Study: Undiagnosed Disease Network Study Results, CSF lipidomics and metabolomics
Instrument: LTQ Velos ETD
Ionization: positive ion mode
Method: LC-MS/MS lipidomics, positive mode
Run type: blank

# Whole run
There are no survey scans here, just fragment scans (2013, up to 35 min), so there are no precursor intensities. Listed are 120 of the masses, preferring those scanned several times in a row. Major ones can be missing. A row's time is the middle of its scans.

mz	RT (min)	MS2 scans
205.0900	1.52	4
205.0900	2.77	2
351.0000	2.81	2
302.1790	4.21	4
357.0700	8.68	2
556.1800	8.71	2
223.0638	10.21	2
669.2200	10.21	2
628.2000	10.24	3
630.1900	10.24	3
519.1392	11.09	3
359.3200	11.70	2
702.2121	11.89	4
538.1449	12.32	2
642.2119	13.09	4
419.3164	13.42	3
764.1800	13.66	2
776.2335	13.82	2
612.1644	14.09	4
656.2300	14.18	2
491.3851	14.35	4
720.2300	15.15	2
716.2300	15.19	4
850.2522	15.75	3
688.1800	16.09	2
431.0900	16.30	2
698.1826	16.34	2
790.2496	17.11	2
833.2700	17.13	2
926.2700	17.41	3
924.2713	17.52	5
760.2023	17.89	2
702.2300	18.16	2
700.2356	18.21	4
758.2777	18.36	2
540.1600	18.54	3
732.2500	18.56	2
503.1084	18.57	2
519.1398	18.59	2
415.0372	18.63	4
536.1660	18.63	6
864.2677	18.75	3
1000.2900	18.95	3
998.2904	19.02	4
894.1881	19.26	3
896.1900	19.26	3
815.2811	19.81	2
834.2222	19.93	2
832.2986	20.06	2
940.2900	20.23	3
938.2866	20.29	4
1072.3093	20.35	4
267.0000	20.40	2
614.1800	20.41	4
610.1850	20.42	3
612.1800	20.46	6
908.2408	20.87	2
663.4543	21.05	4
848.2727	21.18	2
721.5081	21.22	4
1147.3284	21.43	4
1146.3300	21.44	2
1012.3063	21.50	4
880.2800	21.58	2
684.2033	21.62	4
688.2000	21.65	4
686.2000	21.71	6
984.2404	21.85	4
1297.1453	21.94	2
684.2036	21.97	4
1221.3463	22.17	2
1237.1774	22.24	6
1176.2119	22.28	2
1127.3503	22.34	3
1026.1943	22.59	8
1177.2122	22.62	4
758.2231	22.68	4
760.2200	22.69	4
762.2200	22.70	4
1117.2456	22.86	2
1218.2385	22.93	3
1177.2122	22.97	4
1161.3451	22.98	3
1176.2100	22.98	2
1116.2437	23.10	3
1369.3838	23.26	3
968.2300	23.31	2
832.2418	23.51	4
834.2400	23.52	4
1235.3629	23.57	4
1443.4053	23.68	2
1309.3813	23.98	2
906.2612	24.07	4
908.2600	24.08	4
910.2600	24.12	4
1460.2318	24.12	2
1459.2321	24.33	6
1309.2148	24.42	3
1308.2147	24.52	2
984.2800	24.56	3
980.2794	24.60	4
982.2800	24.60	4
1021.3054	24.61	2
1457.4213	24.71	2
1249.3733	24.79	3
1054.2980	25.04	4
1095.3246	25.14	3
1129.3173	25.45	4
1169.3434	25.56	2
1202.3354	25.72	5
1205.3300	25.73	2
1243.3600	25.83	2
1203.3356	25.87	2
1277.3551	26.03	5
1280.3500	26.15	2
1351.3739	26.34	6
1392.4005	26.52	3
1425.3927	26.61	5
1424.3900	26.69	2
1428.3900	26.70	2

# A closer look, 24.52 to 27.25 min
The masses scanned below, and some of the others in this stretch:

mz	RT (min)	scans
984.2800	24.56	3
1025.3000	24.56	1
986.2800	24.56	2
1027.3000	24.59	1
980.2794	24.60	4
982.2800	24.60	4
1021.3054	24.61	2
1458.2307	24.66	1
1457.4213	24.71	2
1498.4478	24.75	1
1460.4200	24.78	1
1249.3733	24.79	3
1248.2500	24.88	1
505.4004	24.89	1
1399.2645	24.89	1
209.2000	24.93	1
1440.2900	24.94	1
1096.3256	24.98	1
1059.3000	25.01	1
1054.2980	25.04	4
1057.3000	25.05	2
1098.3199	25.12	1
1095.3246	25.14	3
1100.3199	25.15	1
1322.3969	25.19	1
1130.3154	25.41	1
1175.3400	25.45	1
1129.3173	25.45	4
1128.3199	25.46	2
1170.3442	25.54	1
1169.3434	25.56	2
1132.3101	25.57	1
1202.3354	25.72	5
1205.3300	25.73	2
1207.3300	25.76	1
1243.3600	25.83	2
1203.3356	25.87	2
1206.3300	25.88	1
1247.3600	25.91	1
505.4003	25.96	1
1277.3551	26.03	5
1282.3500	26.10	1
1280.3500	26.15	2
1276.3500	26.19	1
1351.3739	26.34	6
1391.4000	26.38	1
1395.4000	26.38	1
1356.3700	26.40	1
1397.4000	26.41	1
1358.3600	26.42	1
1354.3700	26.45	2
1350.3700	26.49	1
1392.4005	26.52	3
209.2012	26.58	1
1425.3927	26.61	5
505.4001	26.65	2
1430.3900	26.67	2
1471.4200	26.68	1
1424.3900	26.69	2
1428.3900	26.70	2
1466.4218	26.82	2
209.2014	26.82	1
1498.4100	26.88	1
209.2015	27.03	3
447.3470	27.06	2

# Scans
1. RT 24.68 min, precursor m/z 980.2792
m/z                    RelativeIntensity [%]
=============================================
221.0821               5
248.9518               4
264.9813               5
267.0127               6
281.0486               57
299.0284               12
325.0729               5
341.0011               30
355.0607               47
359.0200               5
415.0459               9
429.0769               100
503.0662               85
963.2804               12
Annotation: Reads as siloxane background ion. This scan alone may not settle the call. (p = 0.93)

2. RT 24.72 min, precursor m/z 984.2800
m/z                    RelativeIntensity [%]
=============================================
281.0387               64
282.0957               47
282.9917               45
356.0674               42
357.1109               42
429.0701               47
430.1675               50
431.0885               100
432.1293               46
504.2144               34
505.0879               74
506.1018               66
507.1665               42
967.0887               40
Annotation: Reads as siloxane background ion. This scan alone may not settle the call. (p = 0.93)

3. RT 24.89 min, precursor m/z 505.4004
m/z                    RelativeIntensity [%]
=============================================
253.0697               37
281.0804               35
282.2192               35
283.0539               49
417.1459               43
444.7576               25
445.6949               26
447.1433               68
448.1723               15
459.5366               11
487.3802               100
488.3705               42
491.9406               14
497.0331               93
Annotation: Ion formula probably C30H53N2O4+. This scan alone may not settle the call.

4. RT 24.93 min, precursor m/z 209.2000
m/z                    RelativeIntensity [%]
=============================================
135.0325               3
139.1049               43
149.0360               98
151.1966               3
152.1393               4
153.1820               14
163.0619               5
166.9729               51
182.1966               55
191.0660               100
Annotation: Ion formula probably C13H25N2+. This scan alone may not settle the call. Some main peaks are unassigned, so the spectrum may be mixed.

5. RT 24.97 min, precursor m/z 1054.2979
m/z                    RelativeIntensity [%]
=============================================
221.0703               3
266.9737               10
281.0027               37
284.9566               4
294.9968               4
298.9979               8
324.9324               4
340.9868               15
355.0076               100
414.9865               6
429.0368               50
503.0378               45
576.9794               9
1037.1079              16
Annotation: Reads as siloxane background ion. This scan alone may not settle the call. (p = 0.93)

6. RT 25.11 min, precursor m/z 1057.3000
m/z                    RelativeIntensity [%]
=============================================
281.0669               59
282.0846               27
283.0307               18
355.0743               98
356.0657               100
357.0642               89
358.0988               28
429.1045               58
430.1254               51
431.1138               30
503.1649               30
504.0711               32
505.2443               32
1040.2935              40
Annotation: Reads as siloxane background ion. This scan alone may not settle the call. (p = 0.93)

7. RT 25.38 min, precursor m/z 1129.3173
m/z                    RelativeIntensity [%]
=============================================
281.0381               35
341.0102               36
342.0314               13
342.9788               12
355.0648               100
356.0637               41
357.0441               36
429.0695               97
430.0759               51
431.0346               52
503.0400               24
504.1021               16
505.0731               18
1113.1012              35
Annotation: Reads as siloxane background ion. This scan alone may not settle the call. (p = 0.93)

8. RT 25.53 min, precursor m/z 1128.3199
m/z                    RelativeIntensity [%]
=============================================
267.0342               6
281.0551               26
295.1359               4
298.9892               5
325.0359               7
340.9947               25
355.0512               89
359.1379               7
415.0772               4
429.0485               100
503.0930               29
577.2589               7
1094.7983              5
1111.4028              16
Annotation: Reads as siloxane background ion. This scan alone may not settle the call. (p = 0.93)

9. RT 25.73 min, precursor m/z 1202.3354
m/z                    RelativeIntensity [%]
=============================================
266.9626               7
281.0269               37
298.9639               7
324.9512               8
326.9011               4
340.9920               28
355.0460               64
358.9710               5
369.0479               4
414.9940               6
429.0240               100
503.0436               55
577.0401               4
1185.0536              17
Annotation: Reads as siloxane background ion. This scan alone may not settle the call. (p = 0.93)

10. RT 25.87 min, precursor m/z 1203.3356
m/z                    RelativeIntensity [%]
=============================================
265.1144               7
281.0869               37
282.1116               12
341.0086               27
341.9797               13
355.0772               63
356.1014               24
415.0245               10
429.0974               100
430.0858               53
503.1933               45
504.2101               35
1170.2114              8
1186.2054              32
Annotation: Reads as siloxane background ion. This scan alone may not settle the call. (p = 0.93)

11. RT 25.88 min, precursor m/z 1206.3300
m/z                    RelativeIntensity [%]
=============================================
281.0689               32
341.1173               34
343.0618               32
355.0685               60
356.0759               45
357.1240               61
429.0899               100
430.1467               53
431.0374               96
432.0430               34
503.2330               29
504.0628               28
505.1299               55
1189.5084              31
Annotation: Reads as siloxane background ion. This scan alone may not settle the call. (p = 0.93)

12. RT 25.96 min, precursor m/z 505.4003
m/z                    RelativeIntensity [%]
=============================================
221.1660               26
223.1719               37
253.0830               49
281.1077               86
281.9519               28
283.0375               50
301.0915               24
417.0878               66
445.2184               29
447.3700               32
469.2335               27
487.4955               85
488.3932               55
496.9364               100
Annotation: Ion formula probably C30H53N2O4+. This scan alone may not settle the call. Some main peaks are unassigned, so the spectrum may be mixed.

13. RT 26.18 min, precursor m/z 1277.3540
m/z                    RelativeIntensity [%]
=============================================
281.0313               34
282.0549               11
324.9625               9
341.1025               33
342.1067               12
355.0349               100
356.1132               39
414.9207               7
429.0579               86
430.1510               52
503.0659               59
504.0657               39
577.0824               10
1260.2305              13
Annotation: Reads as siloxane background ion. This scan alone may not settle the call. (p = 0.93)

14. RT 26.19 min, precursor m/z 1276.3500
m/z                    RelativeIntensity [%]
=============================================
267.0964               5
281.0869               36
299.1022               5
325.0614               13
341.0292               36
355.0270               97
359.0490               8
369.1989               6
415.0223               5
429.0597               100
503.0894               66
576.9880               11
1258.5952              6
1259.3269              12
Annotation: Reads as siloxane background ion. This scan alone may not settle the call. (p = 0.91)

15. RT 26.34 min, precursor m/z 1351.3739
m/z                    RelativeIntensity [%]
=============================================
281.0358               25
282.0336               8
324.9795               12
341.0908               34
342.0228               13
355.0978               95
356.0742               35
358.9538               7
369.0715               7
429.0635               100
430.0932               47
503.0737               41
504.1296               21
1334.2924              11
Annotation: Reads as siloxane background ion. This scan alone may not settle the call. (p = 0.93)

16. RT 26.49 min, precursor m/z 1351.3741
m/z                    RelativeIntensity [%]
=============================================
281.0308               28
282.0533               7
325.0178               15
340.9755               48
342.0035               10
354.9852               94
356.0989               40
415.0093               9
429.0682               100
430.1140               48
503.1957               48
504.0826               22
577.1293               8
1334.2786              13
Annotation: Reads as siloxane background ion. This scan alone may not settle the call. (p = 0.93)

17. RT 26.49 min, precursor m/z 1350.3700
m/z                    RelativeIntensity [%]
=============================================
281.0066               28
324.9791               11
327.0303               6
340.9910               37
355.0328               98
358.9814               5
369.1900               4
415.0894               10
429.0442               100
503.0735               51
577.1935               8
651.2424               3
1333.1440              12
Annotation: Reads as siloxane background ion. This scan alone may not settle the call. (p = 0.93)

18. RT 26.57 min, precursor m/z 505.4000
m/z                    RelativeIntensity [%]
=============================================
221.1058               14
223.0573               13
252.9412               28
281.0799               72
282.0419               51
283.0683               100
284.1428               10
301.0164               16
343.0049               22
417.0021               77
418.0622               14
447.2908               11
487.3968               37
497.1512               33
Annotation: Ion formula probably C30H53N2O4+. This scan alone may not settle the call. Some main peaks are unassigned, so the spectrum may be mixed.

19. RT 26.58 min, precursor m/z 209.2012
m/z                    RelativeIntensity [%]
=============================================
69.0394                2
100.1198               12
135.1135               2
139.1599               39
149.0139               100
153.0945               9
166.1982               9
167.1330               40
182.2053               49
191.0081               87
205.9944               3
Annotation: Ion formula probably C13H25N2+. This scan alone may not settle the call. Some main peaks are unassigned, so the spectrum may be mixed.

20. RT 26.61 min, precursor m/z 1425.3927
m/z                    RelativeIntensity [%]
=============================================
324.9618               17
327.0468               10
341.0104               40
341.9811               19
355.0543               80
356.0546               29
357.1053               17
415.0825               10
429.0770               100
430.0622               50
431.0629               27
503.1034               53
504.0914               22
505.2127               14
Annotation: Reads as siloxane background ion. This scan alone may not settle the call. (p = 0.93)

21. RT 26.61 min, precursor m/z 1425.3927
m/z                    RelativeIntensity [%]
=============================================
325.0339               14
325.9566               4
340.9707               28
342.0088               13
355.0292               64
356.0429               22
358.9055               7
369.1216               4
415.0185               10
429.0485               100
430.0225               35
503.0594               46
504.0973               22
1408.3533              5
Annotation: Reads as siloxane background ion. This scan alone may not settle the call. (p = 0.93)

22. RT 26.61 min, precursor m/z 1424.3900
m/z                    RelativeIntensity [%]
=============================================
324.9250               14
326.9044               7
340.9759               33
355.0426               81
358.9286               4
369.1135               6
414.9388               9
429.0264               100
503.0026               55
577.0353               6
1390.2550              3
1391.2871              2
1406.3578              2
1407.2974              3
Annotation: Reads as siloxane background ion. This scan alone may not settle the call. (p = 0.93)

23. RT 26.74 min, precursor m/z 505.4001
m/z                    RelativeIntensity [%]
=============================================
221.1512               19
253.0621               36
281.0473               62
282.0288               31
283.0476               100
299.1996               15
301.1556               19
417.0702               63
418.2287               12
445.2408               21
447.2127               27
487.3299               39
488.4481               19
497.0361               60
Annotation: Ion formula probably C30H53N2O4+. This scan alone may not settle the call. Some main peaks are unassigned, so the spectrum may be mixed.

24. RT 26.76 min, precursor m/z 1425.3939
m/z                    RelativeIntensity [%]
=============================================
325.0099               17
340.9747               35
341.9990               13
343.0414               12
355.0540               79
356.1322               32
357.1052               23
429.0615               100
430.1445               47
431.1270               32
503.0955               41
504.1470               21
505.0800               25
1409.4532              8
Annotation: Reads as siloxane background ion. This scan alone may not settle the call. (p = 0.93)

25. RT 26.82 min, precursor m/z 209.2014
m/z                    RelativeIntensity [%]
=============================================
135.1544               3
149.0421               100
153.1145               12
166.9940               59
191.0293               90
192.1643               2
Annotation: Ion formula probably C13H25N2+. This scan alone may not settle the call. Some main peaks are unassigned, so the spectrum may be mixed.

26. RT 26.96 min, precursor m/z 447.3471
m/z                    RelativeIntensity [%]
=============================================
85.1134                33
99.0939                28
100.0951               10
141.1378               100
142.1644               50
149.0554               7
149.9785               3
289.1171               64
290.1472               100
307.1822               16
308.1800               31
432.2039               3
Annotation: Ion formula C28H47O4+; adduct and structure open. This scan alone may not settle the call. Some main peaks are unassigned, so the spectrum may be mixed.

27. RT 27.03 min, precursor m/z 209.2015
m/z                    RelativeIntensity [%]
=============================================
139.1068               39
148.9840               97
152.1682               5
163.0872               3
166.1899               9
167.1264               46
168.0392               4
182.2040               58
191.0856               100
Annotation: Ion formula C13H25N2+; adduct and structure open. This scan alone may not settle the call. Some main peaks are unassigned, so the spectrum may be mixed.

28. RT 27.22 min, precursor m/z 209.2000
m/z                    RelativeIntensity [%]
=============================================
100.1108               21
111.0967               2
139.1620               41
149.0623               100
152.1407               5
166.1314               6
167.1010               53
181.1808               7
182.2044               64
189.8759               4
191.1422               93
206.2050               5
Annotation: Ion formula probably C13H25N2+. This scan alone may not settle the call. Some main peaks are unassigned, so the spectrum may be mixed.

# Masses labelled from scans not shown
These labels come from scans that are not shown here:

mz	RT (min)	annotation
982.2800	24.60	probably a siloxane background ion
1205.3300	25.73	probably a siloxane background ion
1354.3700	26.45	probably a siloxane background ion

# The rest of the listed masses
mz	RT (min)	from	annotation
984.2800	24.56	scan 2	probably a siloxane background ion
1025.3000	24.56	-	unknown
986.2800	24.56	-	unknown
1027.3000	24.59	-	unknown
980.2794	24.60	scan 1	probably a siloxane background ion
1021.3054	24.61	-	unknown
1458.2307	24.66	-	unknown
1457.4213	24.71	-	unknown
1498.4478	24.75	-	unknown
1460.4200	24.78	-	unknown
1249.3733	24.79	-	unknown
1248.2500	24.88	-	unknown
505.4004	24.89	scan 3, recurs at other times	tentatively C30H53N2O4+ (perhaps background, or a peak's tail)
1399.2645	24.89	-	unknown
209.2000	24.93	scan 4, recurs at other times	tentatively C13H25N2+ (the spectrum may be mixed) (perhaps background, or a peak's tail)
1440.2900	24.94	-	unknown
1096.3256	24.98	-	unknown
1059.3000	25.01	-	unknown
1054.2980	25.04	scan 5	probably a siloxane background ion
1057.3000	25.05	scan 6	probably a siloxane background ion
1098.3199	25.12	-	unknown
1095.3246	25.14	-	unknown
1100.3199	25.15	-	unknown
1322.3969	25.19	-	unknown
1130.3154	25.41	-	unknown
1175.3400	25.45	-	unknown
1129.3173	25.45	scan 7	probably a siloxane background ion
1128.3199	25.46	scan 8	probably a siloxane background ion
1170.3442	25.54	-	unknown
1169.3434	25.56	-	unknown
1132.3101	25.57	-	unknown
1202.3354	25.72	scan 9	probably a siloxane background ion
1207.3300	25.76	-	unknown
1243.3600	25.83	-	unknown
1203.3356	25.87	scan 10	probably a siloxane background ion
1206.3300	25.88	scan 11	probably a siloxane background ion
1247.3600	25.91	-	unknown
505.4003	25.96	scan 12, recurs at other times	tentatively C30H53N2O4+ (the spectrum may be mixed) (perhaps background, or a peak's tail)
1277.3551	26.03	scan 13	probably a siloxane background ion
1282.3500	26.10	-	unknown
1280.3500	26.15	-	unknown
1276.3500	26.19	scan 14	probably a siloxane background ion
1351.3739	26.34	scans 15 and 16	probably a siloxane background ion
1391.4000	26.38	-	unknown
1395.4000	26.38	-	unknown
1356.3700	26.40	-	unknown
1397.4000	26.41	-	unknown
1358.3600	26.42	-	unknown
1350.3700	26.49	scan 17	probably a siloxane background ion
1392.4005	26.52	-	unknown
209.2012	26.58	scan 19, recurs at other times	tentatively C13H25N2+ (the spectrum may be mixed) (perhaps background, or a peak's tail)
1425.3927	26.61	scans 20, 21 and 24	probably a siloxane background ion
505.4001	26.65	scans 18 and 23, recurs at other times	tentatively C30H53N2O4+ (the spectrum may be mixed) (perhaps background, or a peak's tail)
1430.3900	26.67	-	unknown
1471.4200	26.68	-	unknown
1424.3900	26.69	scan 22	probably a siloxane background ion
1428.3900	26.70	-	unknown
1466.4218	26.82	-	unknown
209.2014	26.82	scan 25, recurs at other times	tentatively C13H25N2+ (the spectrum may be mixed) (perhaps background, or a peak's tail)
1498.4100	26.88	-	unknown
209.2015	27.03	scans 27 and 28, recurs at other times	probably C13H25N2+ (the spectrum may be mixed) (perhaps background, or a peak's tail)
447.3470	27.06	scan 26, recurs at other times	probably C28H47O4+ (the spectrum may be mixed) (perhaps background, or a peak's tail)